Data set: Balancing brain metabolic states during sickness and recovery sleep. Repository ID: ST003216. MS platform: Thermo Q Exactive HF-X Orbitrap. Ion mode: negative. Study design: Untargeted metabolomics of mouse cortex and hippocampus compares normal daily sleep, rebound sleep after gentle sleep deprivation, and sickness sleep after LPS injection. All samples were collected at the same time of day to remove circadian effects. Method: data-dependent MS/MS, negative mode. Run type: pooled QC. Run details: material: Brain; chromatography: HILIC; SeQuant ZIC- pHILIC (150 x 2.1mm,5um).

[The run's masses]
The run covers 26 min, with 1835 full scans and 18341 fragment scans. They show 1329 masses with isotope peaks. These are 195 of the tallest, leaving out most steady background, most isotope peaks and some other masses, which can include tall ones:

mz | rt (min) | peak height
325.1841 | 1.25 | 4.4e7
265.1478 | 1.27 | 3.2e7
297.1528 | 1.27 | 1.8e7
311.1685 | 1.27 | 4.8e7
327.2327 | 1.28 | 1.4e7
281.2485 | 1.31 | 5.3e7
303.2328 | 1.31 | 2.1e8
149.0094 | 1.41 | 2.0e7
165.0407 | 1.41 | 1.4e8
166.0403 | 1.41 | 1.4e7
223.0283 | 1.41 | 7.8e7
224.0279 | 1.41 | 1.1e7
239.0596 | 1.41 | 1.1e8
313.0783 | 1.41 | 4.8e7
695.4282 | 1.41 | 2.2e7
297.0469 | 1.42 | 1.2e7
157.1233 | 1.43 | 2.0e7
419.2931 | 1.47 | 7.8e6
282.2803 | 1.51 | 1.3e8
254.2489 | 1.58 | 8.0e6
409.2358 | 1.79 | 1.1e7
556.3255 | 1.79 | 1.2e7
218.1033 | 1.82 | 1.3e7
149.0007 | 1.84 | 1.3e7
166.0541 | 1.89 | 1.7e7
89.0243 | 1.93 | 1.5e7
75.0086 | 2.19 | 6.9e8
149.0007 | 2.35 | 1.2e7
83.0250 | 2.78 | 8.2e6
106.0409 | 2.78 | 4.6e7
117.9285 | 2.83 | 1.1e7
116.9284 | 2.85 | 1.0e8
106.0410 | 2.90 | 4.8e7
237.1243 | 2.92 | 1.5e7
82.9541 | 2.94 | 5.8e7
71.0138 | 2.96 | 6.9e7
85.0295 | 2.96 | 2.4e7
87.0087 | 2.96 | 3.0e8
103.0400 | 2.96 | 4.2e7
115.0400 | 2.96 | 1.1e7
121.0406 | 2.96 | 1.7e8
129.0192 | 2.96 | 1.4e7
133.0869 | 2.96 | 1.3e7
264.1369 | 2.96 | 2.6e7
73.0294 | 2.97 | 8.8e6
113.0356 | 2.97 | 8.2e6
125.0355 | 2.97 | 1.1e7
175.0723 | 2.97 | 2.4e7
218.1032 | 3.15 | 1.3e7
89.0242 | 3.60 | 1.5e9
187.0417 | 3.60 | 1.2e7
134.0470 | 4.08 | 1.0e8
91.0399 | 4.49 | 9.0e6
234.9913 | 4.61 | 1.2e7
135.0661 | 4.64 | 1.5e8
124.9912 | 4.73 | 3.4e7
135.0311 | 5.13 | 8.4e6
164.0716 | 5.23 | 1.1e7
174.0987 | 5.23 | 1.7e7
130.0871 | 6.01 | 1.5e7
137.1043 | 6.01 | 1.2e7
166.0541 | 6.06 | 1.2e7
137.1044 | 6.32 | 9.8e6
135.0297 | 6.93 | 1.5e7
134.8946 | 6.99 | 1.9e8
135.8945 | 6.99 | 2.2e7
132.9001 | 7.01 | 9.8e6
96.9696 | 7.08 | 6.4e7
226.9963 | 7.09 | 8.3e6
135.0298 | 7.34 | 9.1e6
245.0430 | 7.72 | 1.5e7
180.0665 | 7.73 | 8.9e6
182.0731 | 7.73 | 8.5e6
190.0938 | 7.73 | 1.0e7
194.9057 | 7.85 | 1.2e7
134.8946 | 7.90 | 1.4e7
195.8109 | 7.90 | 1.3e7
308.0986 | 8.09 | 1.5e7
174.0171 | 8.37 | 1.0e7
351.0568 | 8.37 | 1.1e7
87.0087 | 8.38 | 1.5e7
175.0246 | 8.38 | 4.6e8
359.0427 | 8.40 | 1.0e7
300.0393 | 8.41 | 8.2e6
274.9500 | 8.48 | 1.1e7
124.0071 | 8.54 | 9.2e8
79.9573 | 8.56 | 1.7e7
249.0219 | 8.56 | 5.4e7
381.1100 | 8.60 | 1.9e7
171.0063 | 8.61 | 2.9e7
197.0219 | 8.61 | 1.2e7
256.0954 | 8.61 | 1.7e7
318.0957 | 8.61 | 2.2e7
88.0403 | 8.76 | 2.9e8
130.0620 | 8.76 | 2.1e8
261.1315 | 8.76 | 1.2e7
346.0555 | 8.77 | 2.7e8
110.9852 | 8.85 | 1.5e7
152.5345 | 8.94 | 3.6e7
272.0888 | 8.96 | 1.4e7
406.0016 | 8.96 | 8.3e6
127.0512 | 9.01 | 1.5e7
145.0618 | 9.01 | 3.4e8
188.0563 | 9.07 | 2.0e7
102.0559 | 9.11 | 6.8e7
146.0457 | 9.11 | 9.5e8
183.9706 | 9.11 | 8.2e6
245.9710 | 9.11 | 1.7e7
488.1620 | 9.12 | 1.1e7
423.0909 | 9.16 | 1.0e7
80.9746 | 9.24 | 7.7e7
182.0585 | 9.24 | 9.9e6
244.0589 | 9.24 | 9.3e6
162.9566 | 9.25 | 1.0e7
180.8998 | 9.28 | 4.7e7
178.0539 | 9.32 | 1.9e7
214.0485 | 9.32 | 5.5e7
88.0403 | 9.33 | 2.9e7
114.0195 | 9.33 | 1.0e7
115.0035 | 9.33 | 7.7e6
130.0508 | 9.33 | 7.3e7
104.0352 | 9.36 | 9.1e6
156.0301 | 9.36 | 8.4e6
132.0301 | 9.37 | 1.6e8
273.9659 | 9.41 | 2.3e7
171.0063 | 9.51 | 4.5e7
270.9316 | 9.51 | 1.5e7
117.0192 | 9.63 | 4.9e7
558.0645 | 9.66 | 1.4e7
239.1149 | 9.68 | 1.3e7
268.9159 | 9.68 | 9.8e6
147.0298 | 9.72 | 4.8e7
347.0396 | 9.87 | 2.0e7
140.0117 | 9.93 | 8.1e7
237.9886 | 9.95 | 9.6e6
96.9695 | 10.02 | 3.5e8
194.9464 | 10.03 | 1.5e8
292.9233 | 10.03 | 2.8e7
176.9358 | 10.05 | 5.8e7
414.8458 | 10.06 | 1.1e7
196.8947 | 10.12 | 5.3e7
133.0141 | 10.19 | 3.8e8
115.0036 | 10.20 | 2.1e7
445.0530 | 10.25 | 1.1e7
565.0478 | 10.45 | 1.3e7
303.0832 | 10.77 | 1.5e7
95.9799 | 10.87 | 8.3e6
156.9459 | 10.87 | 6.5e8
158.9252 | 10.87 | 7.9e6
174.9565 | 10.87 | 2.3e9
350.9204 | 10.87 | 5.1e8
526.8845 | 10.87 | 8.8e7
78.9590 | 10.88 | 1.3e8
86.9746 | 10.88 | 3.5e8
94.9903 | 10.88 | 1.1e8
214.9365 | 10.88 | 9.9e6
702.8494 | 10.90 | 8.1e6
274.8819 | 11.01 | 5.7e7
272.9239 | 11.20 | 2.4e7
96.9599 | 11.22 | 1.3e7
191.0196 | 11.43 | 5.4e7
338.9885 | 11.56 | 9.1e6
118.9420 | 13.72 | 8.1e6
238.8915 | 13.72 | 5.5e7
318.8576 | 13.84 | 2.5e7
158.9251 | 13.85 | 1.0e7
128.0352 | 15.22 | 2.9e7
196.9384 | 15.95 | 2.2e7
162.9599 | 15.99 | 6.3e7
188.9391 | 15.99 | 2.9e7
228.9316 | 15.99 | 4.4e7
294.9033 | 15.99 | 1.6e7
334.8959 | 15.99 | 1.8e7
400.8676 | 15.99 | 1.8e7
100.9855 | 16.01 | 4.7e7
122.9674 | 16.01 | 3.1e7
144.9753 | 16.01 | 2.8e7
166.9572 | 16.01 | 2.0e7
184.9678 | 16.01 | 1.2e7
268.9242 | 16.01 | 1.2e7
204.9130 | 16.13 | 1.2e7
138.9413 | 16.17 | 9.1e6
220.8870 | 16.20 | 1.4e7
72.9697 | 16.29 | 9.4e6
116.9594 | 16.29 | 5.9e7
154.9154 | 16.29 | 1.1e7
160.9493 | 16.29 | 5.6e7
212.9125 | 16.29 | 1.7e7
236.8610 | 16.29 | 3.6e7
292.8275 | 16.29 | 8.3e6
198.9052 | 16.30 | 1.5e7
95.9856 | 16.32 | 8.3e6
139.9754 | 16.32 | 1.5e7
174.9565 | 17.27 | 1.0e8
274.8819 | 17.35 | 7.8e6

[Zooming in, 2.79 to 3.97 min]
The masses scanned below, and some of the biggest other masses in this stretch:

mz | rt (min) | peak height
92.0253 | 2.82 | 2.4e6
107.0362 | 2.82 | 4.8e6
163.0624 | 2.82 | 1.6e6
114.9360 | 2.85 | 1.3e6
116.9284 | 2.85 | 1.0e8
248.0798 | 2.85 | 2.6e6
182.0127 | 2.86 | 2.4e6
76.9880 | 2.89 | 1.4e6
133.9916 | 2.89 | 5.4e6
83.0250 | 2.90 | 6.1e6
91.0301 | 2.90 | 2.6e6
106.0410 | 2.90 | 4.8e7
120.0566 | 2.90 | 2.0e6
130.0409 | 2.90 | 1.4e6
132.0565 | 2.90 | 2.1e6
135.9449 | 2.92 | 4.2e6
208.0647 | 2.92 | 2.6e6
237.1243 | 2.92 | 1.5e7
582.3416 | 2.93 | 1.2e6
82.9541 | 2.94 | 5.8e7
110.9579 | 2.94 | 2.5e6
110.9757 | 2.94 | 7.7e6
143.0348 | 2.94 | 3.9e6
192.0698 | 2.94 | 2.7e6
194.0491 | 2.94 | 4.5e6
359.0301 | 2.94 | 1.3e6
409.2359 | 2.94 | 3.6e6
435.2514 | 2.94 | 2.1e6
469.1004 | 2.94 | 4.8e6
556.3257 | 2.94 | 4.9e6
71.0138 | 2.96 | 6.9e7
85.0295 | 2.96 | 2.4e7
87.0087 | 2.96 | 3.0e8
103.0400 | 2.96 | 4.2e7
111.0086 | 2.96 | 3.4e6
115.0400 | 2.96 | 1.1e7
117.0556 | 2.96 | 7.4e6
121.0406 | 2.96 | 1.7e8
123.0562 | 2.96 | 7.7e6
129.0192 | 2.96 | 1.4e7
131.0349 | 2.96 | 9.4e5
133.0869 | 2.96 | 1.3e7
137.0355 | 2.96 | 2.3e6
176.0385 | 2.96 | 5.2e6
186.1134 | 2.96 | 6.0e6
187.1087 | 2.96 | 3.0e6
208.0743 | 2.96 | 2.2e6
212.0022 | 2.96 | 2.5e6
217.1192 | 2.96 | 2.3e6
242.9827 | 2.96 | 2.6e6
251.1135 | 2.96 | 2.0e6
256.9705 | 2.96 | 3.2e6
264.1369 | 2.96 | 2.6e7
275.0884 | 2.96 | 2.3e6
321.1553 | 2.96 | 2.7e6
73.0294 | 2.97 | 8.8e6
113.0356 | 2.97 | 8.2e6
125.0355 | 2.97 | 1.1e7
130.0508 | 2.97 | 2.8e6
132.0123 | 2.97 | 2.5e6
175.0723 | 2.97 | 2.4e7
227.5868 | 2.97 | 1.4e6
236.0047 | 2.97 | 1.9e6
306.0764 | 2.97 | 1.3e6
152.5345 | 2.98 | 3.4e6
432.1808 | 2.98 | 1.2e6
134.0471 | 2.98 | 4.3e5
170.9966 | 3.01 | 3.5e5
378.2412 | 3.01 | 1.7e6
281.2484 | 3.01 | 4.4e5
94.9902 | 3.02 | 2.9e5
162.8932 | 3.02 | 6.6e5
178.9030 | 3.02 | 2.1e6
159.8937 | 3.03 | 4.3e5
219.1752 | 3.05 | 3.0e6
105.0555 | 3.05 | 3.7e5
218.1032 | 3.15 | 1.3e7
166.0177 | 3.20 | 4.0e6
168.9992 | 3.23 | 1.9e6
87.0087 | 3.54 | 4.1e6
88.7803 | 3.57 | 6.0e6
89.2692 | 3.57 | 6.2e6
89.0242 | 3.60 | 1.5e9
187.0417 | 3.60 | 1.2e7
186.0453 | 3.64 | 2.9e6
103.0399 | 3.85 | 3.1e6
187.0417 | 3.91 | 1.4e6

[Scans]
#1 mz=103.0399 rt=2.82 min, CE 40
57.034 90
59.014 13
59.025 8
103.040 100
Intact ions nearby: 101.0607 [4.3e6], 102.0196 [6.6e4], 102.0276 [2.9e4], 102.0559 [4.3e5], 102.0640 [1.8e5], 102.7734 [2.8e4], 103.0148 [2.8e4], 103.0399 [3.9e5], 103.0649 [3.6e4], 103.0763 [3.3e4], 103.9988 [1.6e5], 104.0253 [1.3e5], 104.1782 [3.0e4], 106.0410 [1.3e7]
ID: Ion formula C4H7O3-; adduct and structure open. (p = 1.00).
Annotated peaks:
57.034 C3H5O- (loss of CH2O2)
59.014 C2H3O2- (loss of C2H4O)
103.040 precursor

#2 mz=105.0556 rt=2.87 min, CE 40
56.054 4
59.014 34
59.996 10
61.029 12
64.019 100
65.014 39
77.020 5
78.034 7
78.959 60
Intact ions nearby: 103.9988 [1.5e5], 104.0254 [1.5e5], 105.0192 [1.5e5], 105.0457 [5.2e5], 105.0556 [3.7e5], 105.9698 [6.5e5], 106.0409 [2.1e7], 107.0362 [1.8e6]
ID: Neutral losses: C2H6O to 59.014. Small ions: 61.029 C2H5O2-, 59.014 C2H3O2-. Formula: undetermined. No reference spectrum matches. The spectrum may be mixed.

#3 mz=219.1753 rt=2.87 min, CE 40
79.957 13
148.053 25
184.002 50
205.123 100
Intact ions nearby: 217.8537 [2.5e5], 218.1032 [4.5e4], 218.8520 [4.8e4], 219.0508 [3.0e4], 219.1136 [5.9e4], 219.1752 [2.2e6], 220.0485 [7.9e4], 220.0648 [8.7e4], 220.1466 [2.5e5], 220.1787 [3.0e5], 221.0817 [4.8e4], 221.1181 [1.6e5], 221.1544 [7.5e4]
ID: Best ion formula, uncertain: C15H23O-. Much of the strong signal is not assigned to this ion.

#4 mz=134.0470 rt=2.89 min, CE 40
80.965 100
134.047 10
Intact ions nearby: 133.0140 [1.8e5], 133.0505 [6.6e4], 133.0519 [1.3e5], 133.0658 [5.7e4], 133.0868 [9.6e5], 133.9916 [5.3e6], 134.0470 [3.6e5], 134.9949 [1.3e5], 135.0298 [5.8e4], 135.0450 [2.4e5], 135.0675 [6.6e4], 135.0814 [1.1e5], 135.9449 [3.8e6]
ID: Best ion formula, uncertain: C5H4N5-. Much of the strong signal is not assigned to this ion. The spectrum may be mixed.

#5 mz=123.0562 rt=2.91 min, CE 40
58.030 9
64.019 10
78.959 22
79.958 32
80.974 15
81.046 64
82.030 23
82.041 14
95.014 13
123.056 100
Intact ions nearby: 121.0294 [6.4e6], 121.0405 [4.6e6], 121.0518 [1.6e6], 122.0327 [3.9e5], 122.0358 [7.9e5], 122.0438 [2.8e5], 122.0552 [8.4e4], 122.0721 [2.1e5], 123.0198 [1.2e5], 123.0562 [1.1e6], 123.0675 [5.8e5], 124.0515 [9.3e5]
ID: Likely formula C6H8N2O ([M-H]-, ion C6H7N2O-). (p = 0.97).
Structure candidates for C6H8N2O [M-H]-, most likely first:
N-[(E)-1-cyanoprop-1-en-2-yl]acetamide, CC(=O)NC(C)=CC#N: 0.18
none of these: 0.82
Annotated peaks:
58.030 C2H4NO- (loss of C4H3N)
64.019 C4H2N- (loss of C2H5NO)
81.046 C4H5N2- (loss of C2H2O)
82.030 C4H4NO- (loss of C2H3N)
123.056 precursor

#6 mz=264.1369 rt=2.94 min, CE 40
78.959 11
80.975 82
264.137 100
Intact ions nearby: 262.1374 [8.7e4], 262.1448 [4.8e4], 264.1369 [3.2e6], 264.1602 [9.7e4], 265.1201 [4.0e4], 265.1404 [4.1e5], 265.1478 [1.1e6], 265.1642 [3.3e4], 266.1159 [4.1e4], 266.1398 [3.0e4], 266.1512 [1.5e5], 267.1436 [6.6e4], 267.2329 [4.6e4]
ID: Likely formula C11H24NO4P ([M-H]-, ion C11H23NO4P-). (p = 0.99).
Structure candidates for C11H24NO4P [M-H]-, most likely first:
CCCCCCCCCCNC(=O)P(=O)(O)O (in silico): 0.14
none of these: 0.86
Annotated peaks:
78.959 O3P-
80.975 H2O3P-
264.137 precursor

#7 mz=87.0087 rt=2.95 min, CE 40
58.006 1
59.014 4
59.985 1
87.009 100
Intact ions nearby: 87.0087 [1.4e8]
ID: Ion formula C3H3O3-; adduct and structure open. Possibly formed in the source. (p = 1.00).
Annotated peaks:
59.014 C2H3O2- (loss of CO)
87.009 precursor

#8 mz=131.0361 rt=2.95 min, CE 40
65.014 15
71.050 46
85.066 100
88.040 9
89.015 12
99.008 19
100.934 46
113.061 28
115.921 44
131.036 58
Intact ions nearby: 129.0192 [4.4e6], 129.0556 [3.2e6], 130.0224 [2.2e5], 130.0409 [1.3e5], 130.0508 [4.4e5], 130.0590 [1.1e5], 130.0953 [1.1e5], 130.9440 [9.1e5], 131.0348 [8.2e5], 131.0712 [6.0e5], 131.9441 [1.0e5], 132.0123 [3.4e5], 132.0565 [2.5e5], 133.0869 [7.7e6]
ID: Best ion formula, uncertain: C6H3N4-. The call may need more than this one scan. Much of the strong signal is not assigned to this ion. The spectrum may be mixed.

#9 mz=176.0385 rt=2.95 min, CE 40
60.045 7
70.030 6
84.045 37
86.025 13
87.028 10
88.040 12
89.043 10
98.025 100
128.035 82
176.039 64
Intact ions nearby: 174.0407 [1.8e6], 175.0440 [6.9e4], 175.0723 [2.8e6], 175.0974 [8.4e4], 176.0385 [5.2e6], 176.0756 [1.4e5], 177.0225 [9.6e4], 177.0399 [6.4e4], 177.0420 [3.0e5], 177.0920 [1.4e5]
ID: Likely formula C6H11NO3S ([M-H]-, ion C6H10NO3S-). (p = 0.97). Class: Carboxylic acids and derivatives.
Structure candidates for C6H11NO3S [M-H]-, most likely first:
N-formyl-l-methionine, CSCCC(NC=O)C(=O)O: 0.36
none of these: 0.64
Annotated peaks:
60.045 C2H6NO-
70.030 C3H4NO-
84.045 C4H6NO- (loss of C2H4O2S)
86.025 C3H4NO2- (loss of C3H6OS)
87.028 C4H7S- (loss of C2H3NO3)
88.040 C3H6NO2- (loss of C3H4OS)
89.043 C4H9S- (loss of C2HNO3)
98.025 C4H4NO2- (loss of C2H6OS)
128.035 C5H6NO3- (loss of CH4S)
176.039 precursor

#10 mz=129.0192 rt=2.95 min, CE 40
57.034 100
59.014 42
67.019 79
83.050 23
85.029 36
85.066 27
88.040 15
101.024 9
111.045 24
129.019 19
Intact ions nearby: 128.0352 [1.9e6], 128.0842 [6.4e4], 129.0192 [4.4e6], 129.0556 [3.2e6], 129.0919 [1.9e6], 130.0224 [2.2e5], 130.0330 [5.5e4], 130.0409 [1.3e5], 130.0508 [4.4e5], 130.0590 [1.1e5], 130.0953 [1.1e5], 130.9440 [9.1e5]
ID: Ion formula C5H5O4-; adduct and structure open. (p = 1.00).
Annotated peaks:
57.034 C3H5O- (loss of C2O3)
59.014 C2H3O2- (loss of C3H2O2)
67.019 C4H3O- (loss of CH2O3)
85.029 C4H5O2- (loss of CO2)
101.024 C4H5O3- (loss of CO)
129.019 precursor

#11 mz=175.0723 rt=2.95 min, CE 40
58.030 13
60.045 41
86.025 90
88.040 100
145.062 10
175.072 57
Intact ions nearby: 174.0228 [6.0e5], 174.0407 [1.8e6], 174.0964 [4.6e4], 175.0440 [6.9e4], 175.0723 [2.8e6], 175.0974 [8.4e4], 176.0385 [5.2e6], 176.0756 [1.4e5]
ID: Ion formula C6H11N2O4-; adduct and structure open. (p = 1.00). Class: Carboxylic acids and derivatives.
Annotated peaks:
58.030 C2H4NO-
60.045 C2H6NO-
86.025 C3H4NO2- (loss of C3H7NO2)
88.040 C3H6NO2- (loss of C3H5NO2)
145.062 C5H9N2O3- (loss of CH2O)
175.072 precursor

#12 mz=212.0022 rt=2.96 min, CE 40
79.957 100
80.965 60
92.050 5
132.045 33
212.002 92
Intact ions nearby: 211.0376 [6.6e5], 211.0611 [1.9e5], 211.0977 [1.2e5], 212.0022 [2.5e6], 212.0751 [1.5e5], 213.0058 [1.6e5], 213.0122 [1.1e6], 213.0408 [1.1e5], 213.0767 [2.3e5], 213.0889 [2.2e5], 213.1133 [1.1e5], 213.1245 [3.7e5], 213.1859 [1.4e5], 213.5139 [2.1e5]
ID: [M-H]-, C8H7NO4S, O=S(=O)(O)Oc1c[nH]c2ccccc12, Indoxyl sulfate [level 2]. Compound class: Organic sulfuric acids and derivatives.
Annotated peaks:
80.965 HO3S-
92.050 C6H6N-
132.045 C8H6NO- (loss of SO3)
212.002 precursor

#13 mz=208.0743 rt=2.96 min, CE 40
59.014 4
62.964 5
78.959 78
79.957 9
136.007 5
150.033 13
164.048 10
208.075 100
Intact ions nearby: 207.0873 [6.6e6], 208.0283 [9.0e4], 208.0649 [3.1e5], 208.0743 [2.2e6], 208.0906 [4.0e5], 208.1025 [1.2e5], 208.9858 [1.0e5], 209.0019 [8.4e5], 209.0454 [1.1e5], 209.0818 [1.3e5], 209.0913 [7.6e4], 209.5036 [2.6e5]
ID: Likely formula C7H16NO4P ([M-H]-, ion C7H15NO4P-). (p = 0.97).
Structure candidates for C7H16NO4P [M-H]-, most likely first:
CC1CN(CP(=O)(O)O)CC(C)O1 (in silico): 0.13
none of these: 0.87
Annotated peaks:
78.959 O3P-
150.033 C4H9NO3P- (loss of C3H6O)
164.048 C5H11NO3P- (loss of C2H4O)
208.075 precursor

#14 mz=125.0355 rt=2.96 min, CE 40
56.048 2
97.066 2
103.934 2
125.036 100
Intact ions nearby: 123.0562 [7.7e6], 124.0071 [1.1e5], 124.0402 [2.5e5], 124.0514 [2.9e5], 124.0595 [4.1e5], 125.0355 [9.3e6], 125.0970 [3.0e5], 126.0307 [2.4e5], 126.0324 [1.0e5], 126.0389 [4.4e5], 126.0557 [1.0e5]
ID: Best ion formula, uncertain: C5H5N2O2-.

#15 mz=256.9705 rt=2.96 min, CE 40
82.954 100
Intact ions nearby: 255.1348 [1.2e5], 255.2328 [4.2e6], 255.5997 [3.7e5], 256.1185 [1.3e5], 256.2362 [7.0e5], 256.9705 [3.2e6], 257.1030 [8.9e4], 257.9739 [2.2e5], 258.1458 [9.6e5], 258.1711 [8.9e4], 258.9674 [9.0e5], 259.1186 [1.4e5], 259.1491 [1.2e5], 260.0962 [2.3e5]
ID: Likely inorganic or metal-containing ion. (p = 0.65)

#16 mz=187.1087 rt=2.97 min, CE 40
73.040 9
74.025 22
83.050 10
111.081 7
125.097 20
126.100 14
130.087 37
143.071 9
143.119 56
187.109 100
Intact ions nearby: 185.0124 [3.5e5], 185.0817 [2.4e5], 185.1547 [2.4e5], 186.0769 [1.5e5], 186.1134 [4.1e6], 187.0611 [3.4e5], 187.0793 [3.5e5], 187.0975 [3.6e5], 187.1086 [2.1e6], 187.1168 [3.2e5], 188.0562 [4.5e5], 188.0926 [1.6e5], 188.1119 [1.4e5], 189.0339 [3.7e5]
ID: Likely formula C8H16N2O3 ([M-H]-, ion C8H15N2O3-). (p = 0.86). Class: Carboxylic acids and derivatives.
Annotated peaks:
73.040 C2H5N2O-
74.025 C2H4NO2-
83.050 C5H7O-
111.081 C7H11O- (loss of CH4N2O2)
130.087 C6H12NO2- (loss of C2H3NO)
143.071 C7H11O3- (loss of CH4N2)
143.119 C7H15N2O- (loss of CO2)
187.109 precursor

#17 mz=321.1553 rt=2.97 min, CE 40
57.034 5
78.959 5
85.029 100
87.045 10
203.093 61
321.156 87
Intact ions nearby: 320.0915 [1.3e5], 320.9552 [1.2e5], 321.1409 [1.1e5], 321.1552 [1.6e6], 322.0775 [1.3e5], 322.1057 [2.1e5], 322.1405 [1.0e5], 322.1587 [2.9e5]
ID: Best ion formula, uncertain: C14H25O8-. (p = 0.80).
Annotated peaks:
57.034 C3H5O-
85.029 C4H5O2-
87.045 C4H7O2-
203.093 C9H15O5-
321.156 precursor

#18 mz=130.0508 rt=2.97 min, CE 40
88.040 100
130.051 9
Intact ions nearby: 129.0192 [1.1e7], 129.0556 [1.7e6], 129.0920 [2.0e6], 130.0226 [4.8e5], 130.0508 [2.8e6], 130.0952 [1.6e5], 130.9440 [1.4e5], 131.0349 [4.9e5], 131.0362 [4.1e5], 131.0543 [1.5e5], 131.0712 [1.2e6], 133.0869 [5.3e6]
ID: Ion formula C5H8NO3-; adduct and structure open. (p = 1.00). Class: Carboxylic acids and derivatives.
Annotated peaks:
88.040 C3H6NO2- (loss of C2H2O)
130.051 precursor

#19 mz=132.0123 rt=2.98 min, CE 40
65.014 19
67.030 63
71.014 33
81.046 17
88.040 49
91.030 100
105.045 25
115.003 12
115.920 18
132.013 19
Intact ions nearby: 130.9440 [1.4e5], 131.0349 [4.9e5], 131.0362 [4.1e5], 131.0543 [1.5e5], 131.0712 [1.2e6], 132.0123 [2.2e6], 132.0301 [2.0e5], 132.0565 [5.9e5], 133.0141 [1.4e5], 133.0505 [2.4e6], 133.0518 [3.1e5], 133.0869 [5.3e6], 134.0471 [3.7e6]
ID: Small ions: 71.014 C3H3O2-. Formula: undetermined. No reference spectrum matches.

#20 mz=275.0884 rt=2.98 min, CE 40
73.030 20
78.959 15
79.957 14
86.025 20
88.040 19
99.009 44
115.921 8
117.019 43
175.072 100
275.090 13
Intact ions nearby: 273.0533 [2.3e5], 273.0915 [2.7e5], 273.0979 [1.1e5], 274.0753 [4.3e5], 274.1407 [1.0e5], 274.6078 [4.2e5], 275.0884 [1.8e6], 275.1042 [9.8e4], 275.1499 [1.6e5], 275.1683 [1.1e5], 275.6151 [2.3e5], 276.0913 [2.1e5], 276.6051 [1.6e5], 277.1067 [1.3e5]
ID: Ion formula C10H15N2O7-; adduct and structure open. (p = 0.97). Class: Carboxylic acids and derivatives.
Annotated peaks:
73.030 C3H5O2-
86.025 C3H4NO2-
88.040 C3H6NO2-
99.009 C4H3O3-
117.019 C4H5O4-
175.072 C6H11N2O4-
275.090 precursor

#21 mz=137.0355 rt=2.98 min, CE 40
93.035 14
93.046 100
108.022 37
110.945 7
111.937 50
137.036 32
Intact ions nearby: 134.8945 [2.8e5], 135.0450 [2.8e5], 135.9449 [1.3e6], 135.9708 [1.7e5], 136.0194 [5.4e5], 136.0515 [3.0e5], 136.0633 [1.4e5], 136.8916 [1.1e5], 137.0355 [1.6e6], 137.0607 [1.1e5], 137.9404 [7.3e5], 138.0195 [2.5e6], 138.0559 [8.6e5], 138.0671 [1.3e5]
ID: Ion formula C6H5N2O2-; adduct and structure open.

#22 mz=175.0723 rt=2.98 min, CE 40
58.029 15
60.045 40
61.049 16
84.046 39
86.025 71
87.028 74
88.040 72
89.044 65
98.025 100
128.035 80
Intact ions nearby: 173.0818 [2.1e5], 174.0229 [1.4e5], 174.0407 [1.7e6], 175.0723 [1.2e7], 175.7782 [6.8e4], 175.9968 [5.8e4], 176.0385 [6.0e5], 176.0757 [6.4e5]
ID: Likely formula C6H12N2O4 ([M-H]-, ion C6H11N2O4-). (p = 0.73).
Annotated peaks:
58.029 C2H4NO-
60.045 C2H6NO-
84.046 C4H6NO- (loss of C2H5NO3)
86.025 C3H4NO2- (loss of C3H7NO2)
88.040 C3H6NO2- (loss of C3H5NO2)
98.025 C4H4NO2- (loss of C2H7NO2)
128.035 C5H6NO3- (loss of CH5NO)

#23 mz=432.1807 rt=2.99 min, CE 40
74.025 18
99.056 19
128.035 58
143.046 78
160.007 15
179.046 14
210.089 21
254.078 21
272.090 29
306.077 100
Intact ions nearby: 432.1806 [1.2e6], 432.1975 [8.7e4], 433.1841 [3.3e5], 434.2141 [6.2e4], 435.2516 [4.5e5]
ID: Likely formula C18H31N3O7S ([M-H]-, ion C18H30N3O7S-). (p = 0.95). Class: Carboxylic acids and derivatives.
Structure candidates for C18H31N3O7S [M-H]-, most likely first:
CCCCCC(CC=O)SCC(NC(=O)CCC(N)C(=O)O)C(=O)NCC(=O)O: 0.11
CCCCCC(=O)CCSCC(NC(=O)CCC(N)C(=O)O)C(=O)NCC(=O)O (in silico): 0.11
none of these: 0.78
Annotated peaks:
74.025 C2H4NO2-
99.056 C4H7N2O-
128.035 C5H6NO3-
143.046 C5H7N2O3-
160.007 C5H6NO3S-
179.046 C8H7N2O3-
210.089 C9H12N3O3-
254.078 C10H12N3O5-
272.090 C12H16O7-•
306.077 C10H16N3O6S-

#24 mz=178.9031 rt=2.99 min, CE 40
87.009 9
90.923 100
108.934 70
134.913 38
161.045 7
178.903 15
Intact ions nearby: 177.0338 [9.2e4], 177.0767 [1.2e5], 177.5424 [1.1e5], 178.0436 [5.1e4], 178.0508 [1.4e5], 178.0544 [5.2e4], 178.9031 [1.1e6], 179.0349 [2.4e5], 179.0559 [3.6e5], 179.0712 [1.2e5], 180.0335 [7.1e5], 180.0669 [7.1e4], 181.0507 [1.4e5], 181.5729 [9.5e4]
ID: Likely inorganic or metal-containing ion. (p = 0.80)

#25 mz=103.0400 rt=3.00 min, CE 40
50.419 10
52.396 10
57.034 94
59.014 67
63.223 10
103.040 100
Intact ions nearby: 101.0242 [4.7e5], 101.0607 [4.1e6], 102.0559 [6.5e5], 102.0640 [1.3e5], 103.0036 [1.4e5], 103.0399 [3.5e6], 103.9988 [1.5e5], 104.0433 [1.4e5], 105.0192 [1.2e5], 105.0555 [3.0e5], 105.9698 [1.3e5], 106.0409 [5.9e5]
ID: Ion formula C4H7O3-; adduct and structure open. (p = 1.00).
Annotated peaks:
57.034 C3H5O- (loss of CH2O2)
59.014 C2H3O2- (loss of C2H4O)
103.040 precursor

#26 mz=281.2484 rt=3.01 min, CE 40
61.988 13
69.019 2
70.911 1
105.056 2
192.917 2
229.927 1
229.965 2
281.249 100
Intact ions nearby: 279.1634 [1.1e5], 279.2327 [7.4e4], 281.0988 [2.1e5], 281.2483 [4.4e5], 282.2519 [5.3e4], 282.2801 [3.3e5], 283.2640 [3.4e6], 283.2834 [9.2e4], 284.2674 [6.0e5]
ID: Best ion formula, uncertain: C18H33O2-.

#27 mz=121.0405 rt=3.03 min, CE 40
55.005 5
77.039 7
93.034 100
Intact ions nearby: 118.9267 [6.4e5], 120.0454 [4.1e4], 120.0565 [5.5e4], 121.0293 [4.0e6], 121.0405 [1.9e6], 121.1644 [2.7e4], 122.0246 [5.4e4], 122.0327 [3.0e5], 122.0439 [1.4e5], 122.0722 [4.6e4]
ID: Likely formula C6H6N2O ([M-H]-, ion C6H5N2O-). The spectrum may be mixed.

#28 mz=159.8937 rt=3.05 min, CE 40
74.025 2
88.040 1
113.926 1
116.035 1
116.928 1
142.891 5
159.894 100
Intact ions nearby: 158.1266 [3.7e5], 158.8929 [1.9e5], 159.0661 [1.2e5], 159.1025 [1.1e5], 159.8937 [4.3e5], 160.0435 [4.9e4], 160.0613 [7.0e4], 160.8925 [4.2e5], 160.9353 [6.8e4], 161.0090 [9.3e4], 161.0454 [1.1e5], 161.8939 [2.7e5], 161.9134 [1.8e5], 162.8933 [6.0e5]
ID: Formula: undetermined. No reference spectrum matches.

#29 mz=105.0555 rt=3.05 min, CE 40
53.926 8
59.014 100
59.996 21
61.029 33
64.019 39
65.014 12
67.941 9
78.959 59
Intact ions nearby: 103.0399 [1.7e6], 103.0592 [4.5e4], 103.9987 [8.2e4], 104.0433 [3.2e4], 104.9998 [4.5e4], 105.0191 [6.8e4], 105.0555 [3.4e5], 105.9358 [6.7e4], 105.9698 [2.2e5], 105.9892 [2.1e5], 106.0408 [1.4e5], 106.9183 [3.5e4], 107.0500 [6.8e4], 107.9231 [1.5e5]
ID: Neutral losses: C2H6O to 59.014. Small ions: 61.029 C2H5O2-, 59.014 C2H3O2-. Formula: undetermined. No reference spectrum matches.

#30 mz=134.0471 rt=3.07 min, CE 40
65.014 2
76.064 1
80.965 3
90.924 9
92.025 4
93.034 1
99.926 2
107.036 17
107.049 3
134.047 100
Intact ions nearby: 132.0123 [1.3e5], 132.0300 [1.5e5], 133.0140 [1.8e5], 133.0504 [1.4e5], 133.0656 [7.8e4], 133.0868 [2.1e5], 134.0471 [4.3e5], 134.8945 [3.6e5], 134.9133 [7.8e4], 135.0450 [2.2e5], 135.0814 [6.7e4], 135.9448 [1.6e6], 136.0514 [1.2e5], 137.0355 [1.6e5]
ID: Best ion formula, uncertain: C5H4N5-. This scan alone may not settle the call. (p = 0.82).
Annotated peaks:
65.014 C3HN2- (loss of C2H3N3)
92.025 C4H2N3- (loss of CH2N2)
107.036 C4H3N4- (loss of HCN)
134.047 precursor

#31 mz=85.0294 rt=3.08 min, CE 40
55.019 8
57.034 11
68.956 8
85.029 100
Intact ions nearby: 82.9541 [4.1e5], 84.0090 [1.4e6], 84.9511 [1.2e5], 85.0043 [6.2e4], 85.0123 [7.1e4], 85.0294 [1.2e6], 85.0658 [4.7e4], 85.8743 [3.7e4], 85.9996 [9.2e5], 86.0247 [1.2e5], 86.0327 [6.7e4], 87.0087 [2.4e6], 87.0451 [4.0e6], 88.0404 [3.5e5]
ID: Likely formula C4H6O2 ([M-H]-, ion C4H5O2-). This scan alone may not settle the call. (p = 0.92).
Structure candidates for C4H6O2 [M-H]-, most likely first:
Methacrylic acid, C=C(C)C(=O)O: 0.31
1,4-Butynediol, OCC#CCO: 0.15
Crotonic acid, CC=CC(=O)O: 0.11
buta-2,3-diene-1,2-diol, C=C=C(O)CO: 0.06
Cyclopropane carboxylic acid, O=C(O)C1CC1: 0.04
none of these: 0.33
Annotated peaks:
55.019 C3H3O- (loss of CH2O)
57.034 C3H5O- (loss of CO)
85.029 precursor

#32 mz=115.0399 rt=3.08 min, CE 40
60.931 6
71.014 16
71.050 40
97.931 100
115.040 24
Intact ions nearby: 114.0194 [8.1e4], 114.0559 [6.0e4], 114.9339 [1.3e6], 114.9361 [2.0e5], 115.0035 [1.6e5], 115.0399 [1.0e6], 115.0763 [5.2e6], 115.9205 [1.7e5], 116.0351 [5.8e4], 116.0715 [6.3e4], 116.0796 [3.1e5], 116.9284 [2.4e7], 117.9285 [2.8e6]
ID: Likely formula C5H8O3 ([M-H]-, ion C5H7O3-). The spectrum may be mixed.

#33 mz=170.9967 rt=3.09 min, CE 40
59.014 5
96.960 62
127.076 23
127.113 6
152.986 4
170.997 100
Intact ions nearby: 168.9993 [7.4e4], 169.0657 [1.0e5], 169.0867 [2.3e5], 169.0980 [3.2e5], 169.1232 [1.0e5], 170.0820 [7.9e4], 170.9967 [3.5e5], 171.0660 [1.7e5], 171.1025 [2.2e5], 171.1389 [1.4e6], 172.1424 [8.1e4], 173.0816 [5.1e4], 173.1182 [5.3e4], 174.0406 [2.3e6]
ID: Ion formula C3H7O6S-; adduct and structure open. (p = 0.99). Class: Organic sulfuric acids and derivatives.
Annotated peaks:
59.014 C2H3O2-
96.960 HO4S- (loss of C3H6O2)
152.986 C3H5O5S- (loss of H2O)
170.997 precursor

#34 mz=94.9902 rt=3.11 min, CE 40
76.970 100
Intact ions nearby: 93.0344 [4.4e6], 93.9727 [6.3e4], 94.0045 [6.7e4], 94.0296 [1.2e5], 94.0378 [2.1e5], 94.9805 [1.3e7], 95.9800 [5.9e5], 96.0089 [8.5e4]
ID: Best ion formula, uncertain: CH4O3P-. Much of the strong signal is not assigned to this ion. The spectrum may be mixed.

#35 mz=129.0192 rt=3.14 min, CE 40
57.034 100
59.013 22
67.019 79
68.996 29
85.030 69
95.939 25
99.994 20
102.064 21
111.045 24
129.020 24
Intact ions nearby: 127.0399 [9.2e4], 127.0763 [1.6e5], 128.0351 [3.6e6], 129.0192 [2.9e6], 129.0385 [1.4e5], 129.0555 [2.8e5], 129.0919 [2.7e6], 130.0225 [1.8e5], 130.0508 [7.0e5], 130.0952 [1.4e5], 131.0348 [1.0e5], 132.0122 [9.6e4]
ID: Ion formula C5H5O4-; adduct and structure open. (p = 1.00).
Annotated peaks:
57.034 C3H5O- (loss of C2O3)
59.013 C2H3O2- (loss of C3H2O2)
67.019 C4H3O- (loss of CH2O3)
85.030 C4H5O2- (loss of CO2)
129.020 precursor

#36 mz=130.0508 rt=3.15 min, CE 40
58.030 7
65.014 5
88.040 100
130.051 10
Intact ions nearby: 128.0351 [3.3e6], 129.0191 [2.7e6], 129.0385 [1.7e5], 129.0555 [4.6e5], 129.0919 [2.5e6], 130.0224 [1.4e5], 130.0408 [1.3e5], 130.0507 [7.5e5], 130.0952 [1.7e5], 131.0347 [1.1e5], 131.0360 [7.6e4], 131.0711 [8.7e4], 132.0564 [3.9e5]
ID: Ion formula C5H8NO3-; adduct and structure open. (p = 1.00). Class: Carboxylic acids and derivatives.
Annotated peaks:
58.030 C2H4NO- (loss of C3H4O2)
88.040 C3H6NO2- (loss of C2H2O)
130.051 precursor

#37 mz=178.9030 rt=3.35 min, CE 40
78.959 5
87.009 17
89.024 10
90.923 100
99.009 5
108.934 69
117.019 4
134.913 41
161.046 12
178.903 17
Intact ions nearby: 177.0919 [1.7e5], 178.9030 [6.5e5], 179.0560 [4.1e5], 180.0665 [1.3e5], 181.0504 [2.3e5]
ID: Likely inorganic or metal-containing ion. (p = 0.80)

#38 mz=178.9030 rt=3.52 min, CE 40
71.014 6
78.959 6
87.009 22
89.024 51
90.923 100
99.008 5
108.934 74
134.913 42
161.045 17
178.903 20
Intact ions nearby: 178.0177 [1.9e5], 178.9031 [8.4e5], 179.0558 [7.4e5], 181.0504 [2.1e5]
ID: Likely inorganic or metal-containing ion. This scan alone may not settle the call. (p = 0.78)

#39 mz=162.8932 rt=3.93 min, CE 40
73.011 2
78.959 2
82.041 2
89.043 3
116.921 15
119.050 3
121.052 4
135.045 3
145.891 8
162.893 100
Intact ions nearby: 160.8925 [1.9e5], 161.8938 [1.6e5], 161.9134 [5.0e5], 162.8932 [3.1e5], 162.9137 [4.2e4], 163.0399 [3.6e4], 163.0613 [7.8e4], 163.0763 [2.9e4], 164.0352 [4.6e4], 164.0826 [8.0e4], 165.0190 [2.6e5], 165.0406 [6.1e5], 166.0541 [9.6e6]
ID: Formula: undetermined. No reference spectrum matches.

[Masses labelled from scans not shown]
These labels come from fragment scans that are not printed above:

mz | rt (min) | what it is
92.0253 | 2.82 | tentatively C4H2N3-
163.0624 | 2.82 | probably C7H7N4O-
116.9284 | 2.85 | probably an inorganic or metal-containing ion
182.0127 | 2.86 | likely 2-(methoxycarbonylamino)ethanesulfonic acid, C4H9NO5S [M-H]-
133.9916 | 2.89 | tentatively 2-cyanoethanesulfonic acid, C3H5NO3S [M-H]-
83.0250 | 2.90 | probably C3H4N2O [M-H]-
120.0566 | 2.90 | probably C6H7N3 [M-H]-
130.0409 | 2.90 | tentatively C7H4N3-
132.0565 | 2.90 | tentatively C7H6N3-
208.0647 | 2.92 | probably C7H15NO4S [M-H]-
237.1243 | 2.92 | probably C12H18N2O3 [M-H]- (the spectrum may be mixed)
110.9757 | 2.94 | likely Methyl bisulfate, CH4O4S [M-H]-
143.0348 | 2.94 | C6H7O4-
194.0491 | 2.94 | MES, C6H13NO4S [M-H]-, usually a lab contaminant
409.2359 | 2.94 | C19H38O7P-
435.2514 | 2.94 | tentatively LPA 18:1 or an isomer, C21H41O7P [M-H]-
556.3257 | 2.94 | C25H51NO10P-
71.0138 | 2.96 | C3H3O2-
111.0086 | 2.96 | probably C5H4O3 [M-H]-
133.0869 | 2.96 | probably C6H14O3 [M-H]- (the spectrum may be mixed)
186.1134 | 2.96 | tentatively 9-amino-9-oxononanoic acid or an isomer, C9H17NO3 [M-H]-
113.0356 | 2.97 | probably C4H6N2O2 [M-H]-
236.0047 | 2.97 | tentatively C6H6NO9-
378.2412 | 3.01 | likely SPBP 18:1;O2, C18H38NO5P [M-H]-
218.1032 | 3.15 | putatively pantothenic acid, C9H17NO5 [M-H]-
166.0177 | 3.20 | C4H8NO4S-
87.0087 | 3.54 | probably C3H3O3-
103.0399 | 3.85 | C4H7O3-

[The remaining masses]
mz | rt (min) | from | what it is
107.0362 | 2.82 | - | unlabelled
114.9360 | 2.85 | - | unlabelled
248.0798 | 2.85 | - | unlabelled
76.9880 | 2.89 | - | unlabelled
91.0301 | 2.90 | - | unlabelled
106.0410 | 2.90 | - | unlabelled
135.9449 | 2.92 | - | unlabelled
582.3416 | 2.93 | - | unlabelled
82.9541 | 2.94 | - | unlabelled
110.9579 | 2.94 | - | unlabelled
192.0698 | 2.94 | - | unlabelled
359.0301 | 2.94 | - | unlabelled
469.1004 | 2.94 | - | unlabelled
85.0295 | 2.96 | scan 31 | probably C4H6O2 [M-H]-
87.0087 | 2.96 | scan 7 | C3H3O3-
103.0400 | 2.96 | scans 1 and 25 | C4H7O3-
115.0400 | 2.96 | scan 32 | probably C5H8O3 [M-H]- (the spectrum may be mixed)
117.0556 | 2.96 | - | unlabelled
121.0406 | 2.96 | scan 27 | probably C6H6N2O [M-H]- (the spectrum may be mixed)
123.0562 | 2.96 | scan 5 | probably C6H8N2O [M-H]-
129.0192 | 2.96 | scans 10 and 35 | C5H5O4-
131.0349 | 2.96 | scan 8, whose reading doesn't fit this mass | unlabelled
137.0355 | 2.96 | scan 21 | probably C6H5N2O2-
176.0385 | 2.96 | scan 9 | probably C6H11NO3S [M-H]-
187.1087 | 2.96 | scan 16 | probably C8H16N2O3 [M-H]-
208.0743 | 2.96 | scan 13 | probably C7H16NO4P [M-H]-
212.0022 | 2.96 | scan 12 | putatively Indoxyl sulfate, C8H7NO4S [M-H]-
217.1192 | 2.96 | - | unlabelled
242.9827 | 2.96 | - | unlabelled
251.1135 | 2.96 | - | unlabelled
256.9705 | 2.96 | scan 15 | probably an inorganic or metal-containing ion
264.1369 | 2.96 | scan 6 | probably C11H24NO4P [M-H]-
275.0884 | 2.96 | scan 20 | C10H15N2O7-
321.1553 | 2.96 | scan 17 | tentatively C14H25O8-
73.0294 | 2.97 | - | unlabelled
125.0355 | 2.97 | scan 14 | tentatively C5H5N2O2-
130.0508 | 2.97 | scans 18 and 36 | C5H8NO3-
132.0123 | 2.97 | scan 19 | unlabelled
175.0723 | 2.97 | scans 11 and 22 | probably C6H12N2O4 [M-H]-
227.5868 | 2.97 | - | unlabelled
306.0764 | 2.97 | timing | probably an in-source fragment of the molecule that gives 432.1808 (C18H31N3O7S)
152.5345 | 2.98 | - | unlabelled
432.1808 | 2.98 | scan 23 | probably C18H31N3O7S [M-H]-
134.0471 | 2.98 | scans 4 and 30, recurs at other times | tentatively C5H4N5- (the spectrum may be mixed) (perhaps background, or a peak's tail)
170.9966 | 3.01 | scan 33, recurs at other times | C3H7O6S- (perhaps background, or a peak's tail)
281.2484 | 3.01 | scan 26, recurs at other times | tentatively C18H33O2- (perhaps background, or a peak's tail)
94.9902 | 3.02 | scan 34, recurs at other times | tentatively CH4O3P- (the spectrum may be mixed) (perhaps background, or a peak's tail)
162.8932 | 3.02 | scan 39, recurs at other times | unlabelled (perhaps background, or a peak's tail)
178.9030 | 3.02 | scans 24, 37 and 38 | probably an inorganic or metal-containing ion
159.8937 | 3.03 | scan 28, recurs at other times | unlabelled (perhaps background, or a peak's tail)
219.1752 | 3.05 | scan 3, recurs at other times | tentatively C15H23O- (the spectrum may be mixed) (perhaps background, or a peak's tail)
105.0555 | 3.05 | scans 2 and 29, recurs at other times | unlabelled (perhaps background, or a peak's tail)
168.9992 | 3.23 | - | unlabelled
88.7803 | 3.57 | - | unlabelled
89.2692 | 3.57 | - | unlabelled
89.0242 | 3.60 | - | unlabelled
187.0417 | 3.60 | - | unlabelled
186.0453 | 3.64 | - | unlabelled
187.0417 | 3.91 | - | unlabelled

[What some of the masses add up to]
- At 2.98 min, 2 masses probably come from one molecule, C18H31N3O7S: 432.1808 [M-H]- and 306.0764 fragment.